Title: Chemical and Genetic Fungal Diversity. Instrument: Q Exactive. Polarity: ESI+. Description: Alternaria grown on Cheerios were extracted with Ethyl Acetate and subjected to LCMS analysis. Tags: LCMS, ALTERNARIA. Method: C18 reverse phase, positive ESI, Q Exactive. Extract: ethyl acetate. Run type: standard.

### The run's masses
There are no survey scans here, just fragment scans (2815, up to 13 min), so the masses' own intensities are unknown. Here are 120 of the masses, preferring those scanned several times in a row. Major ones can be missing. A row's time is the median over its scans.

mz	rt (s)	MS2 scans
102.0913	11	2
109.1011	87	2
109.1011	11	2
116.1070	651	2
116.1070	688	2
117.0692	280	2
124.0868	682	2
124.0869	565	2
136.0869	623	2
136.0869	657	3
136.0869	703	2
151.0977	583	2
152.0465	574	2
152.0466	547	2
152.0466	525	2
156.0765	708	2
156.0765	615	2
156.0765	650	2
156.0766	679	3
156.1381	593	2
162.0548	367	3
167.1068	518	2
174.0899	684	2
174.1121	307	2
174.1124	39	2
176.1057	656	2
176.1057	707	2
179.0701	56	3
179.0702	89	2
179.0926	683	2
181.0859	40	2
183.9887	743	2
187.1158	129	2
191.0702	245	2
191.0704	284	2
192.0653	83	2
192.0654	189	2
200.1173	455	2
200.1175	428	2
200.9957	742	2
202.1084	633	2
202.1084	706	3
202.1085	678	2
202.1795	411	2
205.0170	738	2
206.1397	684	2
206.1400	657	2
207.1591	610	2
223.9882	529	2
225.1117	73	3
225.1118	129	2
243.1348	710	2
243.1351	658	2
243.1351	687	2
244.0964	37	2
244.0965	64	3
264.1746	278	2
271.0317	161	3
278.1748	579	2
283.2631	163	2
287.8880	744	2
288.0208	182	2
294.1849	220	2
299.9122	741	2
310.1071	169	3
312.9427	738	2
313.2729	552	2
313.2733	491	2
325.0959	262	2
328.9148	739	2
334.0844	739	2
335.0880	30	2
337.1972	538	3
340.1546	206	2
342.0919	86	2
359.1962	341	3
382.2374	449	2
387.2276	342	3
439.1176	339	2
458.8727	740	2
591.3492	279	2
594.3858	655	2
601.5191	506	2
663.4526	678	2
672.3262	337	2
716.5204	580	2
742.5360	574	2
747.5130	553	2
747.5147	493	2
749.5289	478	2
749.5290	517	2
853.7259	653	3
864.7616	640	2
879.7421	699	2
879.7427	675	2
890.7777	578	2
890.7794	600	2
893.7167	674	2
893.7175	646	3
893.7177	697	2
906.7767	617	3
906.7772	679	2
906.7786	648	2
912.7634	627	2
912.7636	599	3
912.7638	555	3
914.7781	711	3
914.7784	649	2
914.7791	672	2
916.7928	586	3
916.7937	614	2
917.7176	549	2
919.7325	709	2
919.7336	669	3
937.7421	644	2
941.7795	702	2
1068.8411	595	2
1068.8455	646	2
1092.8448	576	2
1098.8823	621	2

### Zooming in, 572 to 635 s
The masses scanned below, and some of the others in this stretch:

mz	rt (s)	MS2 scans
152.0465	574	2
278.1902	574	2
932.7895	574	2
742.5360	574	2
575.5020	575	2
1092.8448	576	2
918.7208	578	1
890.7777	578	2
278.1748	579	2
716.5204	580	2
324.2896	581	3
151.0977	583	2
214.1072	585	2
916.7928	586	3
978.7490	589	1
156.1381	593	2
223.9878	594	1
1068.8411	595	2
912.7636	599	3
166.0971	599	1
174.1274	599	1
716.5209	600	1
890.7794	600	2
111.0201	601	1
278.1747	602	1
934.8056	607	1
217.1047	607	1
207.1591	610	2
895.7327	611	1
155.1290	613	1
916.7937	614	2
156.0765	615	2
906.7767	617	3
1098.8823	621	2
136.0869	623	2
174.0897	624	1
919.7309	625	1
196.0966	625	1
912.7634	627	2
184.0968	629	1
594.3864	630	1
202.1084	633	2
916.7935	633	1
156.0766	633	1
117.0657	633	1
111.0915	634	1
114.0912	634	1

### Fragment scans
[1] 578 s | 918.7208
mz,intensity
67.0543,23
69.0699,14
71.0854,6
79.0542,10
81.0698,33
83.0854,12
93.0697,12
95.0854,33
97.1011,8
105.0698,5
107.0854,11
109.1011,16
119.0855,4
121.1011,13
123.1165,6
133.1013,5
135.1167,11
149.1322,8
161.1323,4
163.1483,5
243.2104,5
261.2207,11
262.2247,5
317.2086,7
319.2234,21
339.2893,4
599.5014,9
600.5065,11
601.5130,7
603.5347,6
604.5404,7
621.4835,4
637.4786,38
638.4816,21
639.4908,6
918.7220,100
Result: Best ion formula, uncertain: C57H98NaO7+.

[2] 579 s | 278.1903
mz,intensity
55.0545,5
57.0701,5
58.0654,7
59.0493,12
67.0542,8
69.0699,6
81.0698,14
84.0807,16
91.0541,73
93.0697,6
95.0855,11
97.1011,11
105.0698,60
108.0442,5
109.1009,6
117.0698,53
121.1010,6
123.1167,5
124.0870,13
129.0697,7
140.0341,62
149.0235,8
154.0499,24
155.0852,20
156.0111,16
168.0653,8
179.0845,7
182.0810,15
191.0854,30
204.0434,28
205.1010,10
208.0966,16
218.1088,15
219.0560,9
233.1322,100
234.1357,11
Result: Ion formula C20H24N+; adduct and structure open. Confidence 1.00. Class: Dibenzocycloheptenes.
Assigned peaks: 233.1322 = C18H17+ (loss of C2H7N) | 218.1088 = C17H14+• | 205.1010 = C16H13+ (loss of C4H11N) | 191.0854 = C15H11+ (loss of C5H13N) | 179.0845 = C14H11+ (loss of C6H13N) | 155.0852 = C12H11+ | 129.0697 = C10H9+ | 123.1167 = C9H15+ | 121.1010 = C9H13+ | 117.0698 = C9H9+ | 109.1009 = C8H13+ | 105.0698 = C8H9+ | 97.1011 = C7H13+ | 95.0855 = C7H11+ | 93.0697 = C7H9+ | 91.0541 = C7H7+ | 84.0807 = C5H10N+ | 81.0698 = C6H9+ | 69.0699 = C5H9+ | 67.0542 = C5H7+ | 58.0654 = C3H8N+ | 57.0701 = C4H9+ | 55.0545 = C4H7+

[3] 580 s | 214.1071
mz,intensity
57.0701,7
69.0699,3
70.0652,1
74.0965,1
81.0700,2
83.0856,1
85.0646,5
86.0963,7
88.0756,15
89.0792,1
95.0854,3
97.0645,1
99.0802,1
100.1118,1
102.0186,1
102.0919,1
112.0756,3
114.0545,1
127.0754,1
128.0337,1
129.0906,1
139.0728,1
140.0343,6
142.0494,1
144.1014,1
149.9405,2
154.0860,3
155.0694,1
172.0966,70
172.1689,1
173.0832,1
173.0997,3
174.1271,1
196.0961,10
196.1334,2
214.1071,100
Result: Ion formula C10H16NO4+; adduct and structure open. Confidence 1.00.
Assigned peaks: 214.1071 = precursor | 196.0961 = C10H14NO3+ (loss of H2O) | 172.0966 = C8H14NO3+ (loss of C2H2O) | 154.0860 = C8H12NO2+ (loss of C2H4O2) | 140.0343 = C6H6NO3+ (loss of C4H10O) | 88.0756 = C4H10NO+ | 86.0963 = C5H12N+ | 85.0646 = C5H9O+ | 57.0701 = C4H9+

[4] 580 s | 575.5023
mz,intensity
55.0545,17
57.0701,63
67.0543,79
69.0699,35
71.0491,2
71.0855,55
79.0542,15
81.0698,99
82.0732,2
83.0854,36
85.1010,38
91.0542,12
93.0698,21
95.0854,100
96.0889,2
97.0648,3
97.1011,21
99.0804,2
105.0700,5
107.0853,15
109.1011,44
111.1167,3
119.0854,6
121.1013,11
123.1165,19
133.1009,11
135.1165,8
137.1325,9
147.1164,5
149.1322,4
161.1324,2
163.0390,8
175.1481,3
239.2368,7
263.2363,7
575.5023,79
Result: Ion formula C37H67O4+; adduct and structure open. Confidence 1.00. Class: Glycerolipids.
Assigned peaks: 575.5023 = precursor | 263.2363 = C18H31O+ | 239.2368 = C16H31O+ | 163.0390 = C9H7O3+ | 149.1322 = C11H17+ | 147.1164 = C11H15+ | 137.1325 = C10H17+ | 135.1165 = C10H15+ | 133.1009 = C10H13+ | 123.1165 = C9H15+ | 121.1013 = C9H13+ | 119.0854 = C9H11+ | 109.1011 = C8H13+ | 107.0853 = C8H11+ | 105.0700 = C8H9+ | 97.1011 = C7H13+ | 95.0854 = C7H11+ | 93.0698 = C7H9+ | 91.0542 = C7H7+ | 85.1010 = C6H13+ | 83.0854 = C6H11+ | 81.0698 = C6H9+ | 79.0542 = C6H7+ | 71.0855 = C5H11+ | 69.0699 = C5H9+ | 67.0543 = C5H7+ | 57.0701 = C4H9+ | 55.0545 = C4H7+

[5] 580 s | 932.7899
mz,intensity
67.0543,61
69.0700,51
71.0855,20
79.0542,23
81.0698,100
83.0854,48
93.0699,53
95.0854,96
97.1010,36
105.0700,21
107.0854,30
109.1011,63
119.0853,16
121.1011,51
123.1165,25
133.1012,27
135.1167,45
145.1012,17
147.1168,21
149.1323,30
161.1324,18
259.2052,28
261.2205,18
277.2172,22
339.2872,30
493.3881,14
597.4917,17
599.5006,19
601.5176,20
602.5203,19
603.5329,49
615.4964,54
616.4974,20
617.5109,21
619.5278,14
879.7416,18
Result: Best ion formula, uncertain: C57H106NO8+.
Assigned peaks: 879.7416 = C57H99O6+ (loss of 2 H2O + NH3) | 619.5278 = C39H71O5+ | 615.4964 = C39H67O5+ | 603.5329 = C39H71O4+ | 601.5176 = C39H69O4+ | 599.5006 = C39H67O4+ | 493.3881 = C30H53O5+ | 261.2205 = C18H29O+ | 259.2052 = C18H27O+ | 161.1324 = C12H17+ | 149.1323 = C11H17+ | 147.1168 = C11H15+ | 145.1012 = C11H13+ | 135.1167 = C10H15+ | 133.1012 = C10H13+ | 123.1165 = C9H15+ | 121.1011 = C9H13+ | 119.0853 = C9H11+ | 109.1011 = C8H13+ | 107.0854 = C8H11+ | 105.0700 = C8H9+ | 97.1010 = C7H13+ | 95.0854 = C7H11+ | 93.0699 = C7H9+ | 83.0854 = C6H11+ | 81.0698 = C6H9+ | 79.0542 = C6H7+ | 71.0855 = C5H11+ | 69.0700 = C5H9+ | 67.0543 = C5H7+

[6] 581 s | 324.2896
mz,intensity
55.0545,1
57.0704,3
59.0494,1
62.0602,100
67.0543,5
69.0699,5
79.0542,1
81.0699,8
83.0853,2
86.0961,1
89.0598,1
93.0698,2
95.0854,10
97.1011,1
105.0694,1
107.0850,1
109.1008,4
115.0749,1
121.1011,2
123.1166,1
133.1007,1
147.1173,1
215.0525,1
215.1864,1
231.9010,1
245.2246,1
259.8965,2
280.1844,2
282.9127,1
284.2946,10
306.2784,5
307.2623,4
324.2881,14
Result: [M+H]+ of NAE 18:2, C20H37NO2. Confidence 0.98.
Assigned peaks: 324.2881 = precursor | 306.2784 = C20H36NO+ (loss of H2O) | 109.1008 = C8H13+ | 95.0854 = C7H11+ | 81.0699 = C6H9+ | 69.0699 = C5H9+ | 67.0543 = C5H7+ | 62.0602 = C2H8NO+

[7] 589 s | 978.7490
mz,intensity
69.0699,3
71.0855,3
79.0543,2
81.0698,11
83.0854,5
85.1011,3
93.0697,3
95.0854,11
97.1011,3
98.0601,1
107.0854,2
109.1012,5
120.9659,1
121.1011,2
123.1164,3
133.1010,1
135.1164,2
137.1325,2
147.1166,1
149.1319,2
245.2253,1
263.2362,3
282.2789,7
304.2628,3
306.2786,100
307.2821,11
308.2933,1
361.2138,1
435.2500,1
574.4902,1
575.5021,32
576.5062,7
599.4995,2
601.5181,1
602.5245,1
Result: By mass alone: 109.1012 C8H13+, 95.0854 C7H11+, 81.0698 C6H9+.

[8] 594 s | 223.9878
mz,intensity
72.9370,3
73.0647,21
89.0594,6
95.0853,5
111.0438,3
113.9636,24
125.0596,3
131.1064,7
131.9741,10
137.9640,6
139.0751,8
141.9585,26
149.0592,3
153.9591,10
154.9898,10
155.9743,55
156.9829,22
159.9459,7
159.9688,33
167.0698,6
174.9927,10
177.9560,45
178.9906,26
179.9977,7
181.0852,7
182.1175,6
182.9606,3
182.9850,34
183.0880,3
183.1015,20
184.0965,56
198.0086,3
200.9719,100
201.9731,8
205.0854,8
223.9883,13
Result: Reads as inorganic or metal-containing ion. A better scan would help confirm this. Confidence 0.78.

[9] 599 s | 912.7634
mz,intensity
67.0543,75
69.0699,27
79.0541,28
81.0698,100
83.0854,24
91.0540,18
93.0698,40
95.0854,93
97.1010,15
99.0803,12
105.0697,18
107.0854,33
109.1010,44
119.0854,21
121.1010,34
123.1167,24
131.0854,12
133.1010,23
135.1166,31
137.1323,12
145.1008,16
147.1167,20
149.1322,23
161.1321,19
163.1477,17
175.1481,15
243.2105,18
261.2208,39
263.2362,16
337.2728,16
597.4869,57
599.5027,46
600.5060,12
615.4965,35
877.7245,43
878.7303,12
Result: Best ion formula, uncertain: C57H102NO7+.
Assigned peaks: 877.7245 = C57H97O6+ (loss of H2O + NH3) | 615.4965 = C39H67O5+ | 599.5027 = C39H67O4+ | 597.4869 = C39H65O4+ | 337.2728 = C21H37O3+ | 263.2362 = C18H31O+ | 261.2208 = C18H29O+ | 243.2105 = C18H27+ | 175.1481 = C13H19+ | 163.1477 = C12H19+ | 161.1321 = C12H17+ | 149.1322 = C11H17+ | 147.1167 = C11H15+ | 145.1008 = C11H13+ | 137.1323 = C10H17+ | 135.1166 = C10H15+ | 133.1010 = C10H13+ | 131.0854 = C10H11+ | 123.1167 = C9H15+ | 121.1010 = C9H13+ | 119.0854 = C9H11+ | 109.1010 = C8H13+ | 107.0854 = C8H11+ | 105.0697 = C8H9+ | 99.0803 = C6H11O+ | 97.1010 = C7H13+ | 95.0854 = C7H11+ | 93.0698 = C7H9+ | 91.0540 = C7H7+ | 83.0854 = C6H11+ | 81.0698 = C6H9+ | 79.0541 = C6H7+ | 69.0699 = C5H9+ | 67.0543 = C5H7+

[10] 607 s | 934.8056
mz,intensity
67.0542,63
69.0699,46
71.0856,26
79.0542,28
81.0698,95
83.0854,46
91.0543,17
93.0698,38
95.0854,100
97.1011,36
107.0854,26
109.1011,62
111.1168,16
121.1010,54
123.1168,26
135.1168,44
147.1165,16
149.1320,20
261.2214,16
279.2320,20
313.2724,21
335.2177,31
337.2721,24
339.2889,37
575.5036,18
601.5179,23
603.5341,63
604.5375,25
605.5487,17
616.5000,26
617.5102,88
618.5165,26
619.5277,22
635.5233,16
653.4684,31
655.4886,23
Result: Best ion formula, uncertain: C57H108NO8+. This ion alone may not settle the call. Confidence 0.67.
Assigned peaks: 635.5233 = C39H71O6+ | 619.5277 = C39H71O5+ | 605.5487 = C39H73O4+ | 603.5341 = C39H71O4+ | 601.5179 = C39H69O4+ | 575.5036 = C37H67O4+ | 339.2889 = C21H39O3+ | 313.2724 = C19H37O3+ | 279.2320 = C18H31O2+ | 261.2214 = C18H29O+ | 149.1320 = C11H17+ | 147.1165 = C11H15+ | 135.1168 = C10H15+ | 123.1168 = C9H15+ | 121.1010 = C9H13+ | 111.1168 = C8H15+ | 109.1011 = C8H13+ | 107.0854 = C8H11+ | 97.1011 = C7H13+ | 95.0854 = C7H11+ | 93.0698 = C7H9+ | 91.0543 = C7H7+ | 83.0854 = C6H11+ | 81.0698 = C6H9+ | 79.0542 = C6H7+ | 71.0856 = C5H11+ | 69.0699 = C5H9+ | 67.0542 = C5H7+

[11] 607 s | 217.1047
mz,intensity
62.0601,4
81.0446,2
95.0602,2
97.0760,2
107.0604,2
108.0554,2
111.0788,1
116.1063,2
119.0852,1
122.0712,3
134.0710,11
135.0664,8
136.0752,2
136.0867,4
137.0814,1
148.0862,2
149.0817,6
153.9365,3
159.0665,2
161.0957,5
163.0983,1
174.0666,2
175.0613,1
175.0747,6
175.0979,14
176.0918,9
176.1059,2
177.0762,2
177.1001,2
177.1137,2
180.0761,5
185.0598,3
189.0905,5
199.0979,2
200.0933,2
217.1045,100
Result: By mass alone: 149.0817 C7H9N4+, 148.0862 C8H10N3+, 136.0867 C7H10N3+, 136.0752 C8H10NO+, 135.0664 C6H7N4+, 134.0710 C7H8N3+, 122.0712 C6H8N3+, 119.0852 C9H11+, 108.0554 C5H6N3+, 107.0604 C6H7N2+, 97.0760 C5H9N2+, 95.0602 C5H7N2+, 81.0446 C4H5N2+, 62.0601 C2H8NO+.

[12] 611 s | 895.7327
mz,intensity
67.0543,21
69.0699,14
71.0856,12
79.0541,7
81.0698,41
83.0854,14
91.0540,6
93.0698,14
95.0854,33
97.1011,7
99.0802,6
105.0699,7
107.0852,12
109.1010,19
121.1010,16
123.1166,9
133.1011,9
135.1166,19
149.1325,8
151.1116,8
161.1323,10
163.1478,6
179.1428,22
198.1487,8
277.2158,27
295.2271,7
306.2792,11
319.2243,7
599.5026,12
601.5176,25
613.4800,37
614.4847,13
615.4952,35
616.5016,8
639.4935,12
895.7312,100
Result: Best ion formula, uncertain: C55H100NaO7+.
Assigned peaks: 895.7312 = precursor | 639.4935 = C39H68NaO5+ | 615.4952 = C37H68NaO5+ | 319.2243 = C18H32NaO3+ | 295.2271 = C18H31O3+ | 277.2158 = C18H29O2+ | 179.1428 = C12H19O+ | 163.1478 = C12H19+ | 161.1323 = C12H17+ | 151.1116 = C10H15O+ | 149.1325 = C11H17+ | 135.1166 = C10H15+ | 133.1011 = C10H13+ | 123.1166 = C9H15+ | 121.1010 = C9H13+ | 109.1010 = C8H13+ | 107.0852 = C8H11+ | 105.0699 = C8H9+ | 99.0802 = C6H11O+ | 97.1011 = C7H13+ | 95.0854 = C7H11+ | 93.0698 = C7H9+ | 91.0540 = C7H7+ | 83.0854 = C6H11+ | 81.0698 = C6H9+ | 79.0541 = C6H7+ | 71.0856 = C5H11+ | 69.0699 = C5H9+ | 67.0543 = C5H7+

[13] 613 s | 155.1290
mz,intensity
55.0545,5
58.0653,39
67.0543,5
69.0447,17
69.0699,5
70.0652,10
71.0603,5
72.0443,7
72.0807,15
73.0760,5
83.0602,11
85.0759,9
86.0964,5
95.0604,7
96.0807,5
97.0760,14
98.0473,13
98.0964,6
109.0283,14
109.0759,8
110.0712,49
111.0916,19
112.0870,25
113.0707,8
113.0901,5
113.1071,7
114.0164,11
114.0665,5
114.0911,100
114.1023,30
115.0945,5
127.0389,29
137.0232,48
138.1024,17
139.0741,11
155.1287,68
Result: Ion formula C7H15N4+; adduct and structure open. Confidence 0.93.
Assigned peaks: 155.1287 = precursor | 138.1024 = C7H12N3+ (loss of NH3) | 114.1023 = C5H12N3+ (loss of C2H3N) | 113.1071 = C6H13N2+ (loss of CH2N2) | 112.0870 = C5H10N3+ (loss of C2H5N) | 111.0916 = C6H11N2+ (loss of CH4N2) | 110.0712 = C5H8N3+ (loss of C2H7N) | 109.0759 = C6H9N2+ (loss of CH6N2) | 98.0964 = C6H12N+ (loss of CH3N3) | 97.0760 = C5H9N2+ (loss of C2H6N2) | 96.0807 = C6H10N+ (loss of CH5N3) | 95.0604 = C5H7N2+ (loss of C2H8N2) | 86.0964 = C5H12N+ (loss of C2H3N3) | 85.0759 = C4H9N2+ (loss of C3H6N2) | 83.0602 = C4H7N2+ (loss of C3H8N2) | 73.0760 = C3H9N2+ (loss of C4H6N2) | 72.0807 = C4H10N+ (loss of C3H5N3) | 71.0603 = C3H7N2+ (loss of C4H8N2) | 70.0652 = C4H8N+ (loss of C3H7N3) | 69.0699 = C5H9+ (loss of C2H6N4) | 69.0447 = C3H5N2+ (loss of C4H10N2) | 67.0543 = C5H7+ (loss of C2H8N4) | 58.0653 = C3H8N+ (loss of C4H7N3) | 55.0545 = C4H7+

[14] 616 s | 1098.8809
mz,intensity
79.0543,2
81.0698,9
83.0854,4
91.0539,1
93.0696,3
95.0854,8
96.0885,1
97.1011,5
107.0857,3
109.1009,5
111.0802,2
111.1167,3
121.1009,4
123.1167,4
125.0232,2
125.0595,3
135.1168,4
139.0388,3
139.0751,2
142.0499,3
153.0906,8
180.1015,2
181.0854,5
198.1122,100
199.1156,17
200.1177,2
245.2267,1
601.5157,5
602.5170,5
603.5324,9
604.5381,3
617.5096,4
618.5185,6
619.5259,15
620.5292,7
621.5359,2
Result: By mass alone: 95.0854 C7H11+, 81.0698 C6H9+.

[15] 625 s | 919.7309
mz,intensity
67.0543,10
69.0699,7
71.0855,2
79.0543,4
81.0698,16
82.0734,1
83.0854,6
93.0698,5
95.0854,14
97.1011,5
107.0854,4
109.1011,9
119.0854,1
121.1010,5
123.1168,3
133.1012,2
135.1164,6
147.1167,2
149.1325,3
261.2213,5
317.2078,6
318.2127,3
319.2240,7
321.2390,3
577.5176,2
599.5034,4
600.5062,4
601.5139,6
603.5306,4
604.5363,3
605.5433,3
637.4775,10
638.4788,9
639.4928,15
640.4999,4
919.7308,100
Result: C57H100NaO7+; most likely C57H100O7 as [M+Na]+. No structure assigned. Confidence 0.75.
Assigned peaks: 919.7308 = precursor | 637.4775 = C39H66NaO5+ | 603.5306 = C37H72NaO4+ | 601.5139 = C37H70NaO4+ | 599.5034 = C39H67O4+ | 321.2390 = C18H34NaO3+ | 319.2240 = C18H32NaO3+ | 317.2078 = C18H30NaO3+ | 261.2213 = C18H29O+ | 149.1325 = C11H17+ | 147.1167 = C11H15+ | 135.1164 = C10H15+ | 133.1012 = C10H13+ | 123.1168 = C9H15+ | 121.1010 = C9H13+ | 119.0854 = C9H11+ | 109.1011 = C8H13+ | 107.0854 = C8H11+ | 97.1011 = C7H13+ | 95.0854 = C7H11+ | 93.0698 = C7H9+ | 83.0854 = C6H11+ | 81.0698 = C6H9+ | 79.0543 = C6H7+ | 71.0855 = C5H11+ | 69.0699 = C5H9+ | 67.0543 = C5H7+

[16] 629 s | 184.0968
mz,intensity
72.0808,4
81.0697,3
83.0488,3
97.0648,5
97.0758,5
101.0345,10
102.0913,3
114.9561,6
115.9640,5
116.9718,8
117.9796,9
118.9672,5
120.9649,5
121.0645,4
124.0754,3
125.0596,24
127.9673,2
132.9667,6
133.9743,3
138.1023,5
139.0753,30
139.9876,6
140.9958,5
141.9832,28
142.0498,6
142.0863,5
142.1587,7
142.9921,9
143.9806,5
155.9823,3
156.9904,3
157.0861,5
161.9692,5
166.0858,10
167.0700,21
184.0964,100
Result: Ion formula C9H14NO3+; adduct and structure open.

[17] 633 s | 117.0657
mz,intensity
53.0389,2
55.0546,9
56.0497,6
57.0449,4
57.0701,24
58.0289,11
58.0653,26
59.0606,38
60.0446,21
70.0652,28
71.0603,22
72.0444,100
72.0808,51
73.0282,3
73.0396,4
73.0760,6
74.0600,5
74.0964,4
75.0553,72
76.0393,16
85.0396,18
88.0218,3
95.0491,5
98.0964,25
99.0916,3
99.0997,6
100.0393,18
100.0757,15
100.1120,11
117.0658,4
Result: C4H9N2O2+; most likely C4H8N2O2 as [M+H]+. No structure assigned. Confidence 0.90.
Chance of each structure for C4H8N2O2 [M+H]+: CC(=O)NNC(C)=O: 0.11 | N-Acetylglycinamide, CC(=O)NCC(N)=O: 0.04 | other: 0.85
Assigned peaks: 117.0658 = precursor | 100.0393 = C4H6NO2+ (loss of NH3) | 85.0396 = C3H5N2O+ (loss of CH4O) | 76.0393 = C2H6NO2+ (loss of C2H3N) | 75.0553 = C2H7N2O+ (loss of C2H2O) | 74.0600 = C3H8NO+ (loss of HNCO) | 73.0760 = C3H9N2+ (loss of CO2) | 72.0444 = C3H6NO+ (loss of CH3NO) | 71.0603 = C3H7N2+ (loss of CH2O2) | 60.0446 = C2H6NO+ (loss of C2H3NO) | 59.0606 = C2H7N2+ (loss of C2H2O2) | 58.0653 = C3H8N+ (loss of CHNO2) | 58.0289 = C2H4NO+ (loss of C2H5NO) | 57.0449 = C2H5N2+ (loss of C2H4O2) | 56.0497 = C3H6N+ (loss of CH3NO2)

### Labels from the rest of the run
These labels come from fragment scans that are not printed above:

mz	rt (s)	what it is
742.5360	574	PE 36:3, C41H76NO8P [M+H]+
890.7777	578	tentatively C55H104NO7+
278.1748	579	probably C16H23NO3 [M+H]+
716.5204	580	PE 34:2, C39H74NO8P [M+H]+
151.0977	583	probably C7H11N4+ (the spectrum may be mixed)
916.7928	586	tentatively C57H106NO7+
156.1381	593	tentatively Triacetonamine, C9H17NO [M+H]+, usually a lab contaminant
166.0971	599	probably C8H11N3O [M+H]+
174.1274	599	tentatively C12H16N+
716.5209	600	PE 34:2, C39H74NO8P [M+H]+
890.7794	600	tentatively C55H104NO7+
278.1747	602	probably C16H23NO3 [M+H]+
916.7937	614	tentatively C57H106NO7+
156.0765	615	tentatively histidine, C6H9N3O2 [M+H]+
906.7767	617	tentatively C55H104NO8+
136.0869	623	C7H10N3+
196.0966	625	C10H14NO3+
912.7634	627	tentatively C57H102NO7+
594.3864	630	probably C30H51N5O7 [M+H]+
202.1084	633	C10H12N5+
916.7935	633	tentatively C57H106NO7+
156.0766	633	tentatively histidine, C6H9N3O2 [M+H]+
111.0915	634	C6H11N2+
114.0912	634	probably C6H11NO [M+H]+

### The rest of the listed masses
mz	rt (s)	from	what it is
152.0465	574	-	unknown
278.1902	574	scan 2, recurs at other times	C20H24N+ (perhaps background, or a peak's tail)
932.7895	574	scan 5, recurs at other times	tentatively C57H106NO8+ (perhaps background, or a peak's tail)
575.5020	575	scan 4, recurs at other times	C37H67O4+ (perhaps background, or a peak's tail)
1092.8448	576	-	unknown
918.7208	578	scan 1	perhaps an isotope peak of C57H98NaO7+
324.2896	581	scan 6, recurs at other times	NAE 18:2, C20H37NO2 [M+H]+ (perhaps background, or a peak's tail)
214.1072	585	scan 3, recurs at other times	C10H16NO4+ (perhaps background, or a peak's tail)
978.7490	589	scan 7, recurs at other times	unknown (perhaps background, or a peak's tail)
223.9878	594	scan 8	probably an inorganic or metal-containing ion
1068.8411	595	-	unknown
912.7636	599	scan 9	tentatively C57H102NO7+
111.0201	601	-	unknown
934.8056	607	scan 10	tentatively C57H108NO8+
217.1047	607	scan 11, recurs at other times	unknown (perhaps background, or a peak's tail)
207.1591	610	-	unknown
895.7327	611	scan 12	tentatively C55H100NaO7+
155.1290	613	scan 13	C7H15N4+
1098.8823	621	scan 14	unknown
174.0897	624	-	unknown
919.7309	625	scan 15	probably C57H100O7 [M+Na]+
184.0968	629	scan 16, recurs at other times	probably C9H14NO3+ (perhaps background, or a peak's tail)
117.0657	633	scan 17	probably C4H8N2O2 [M+H]+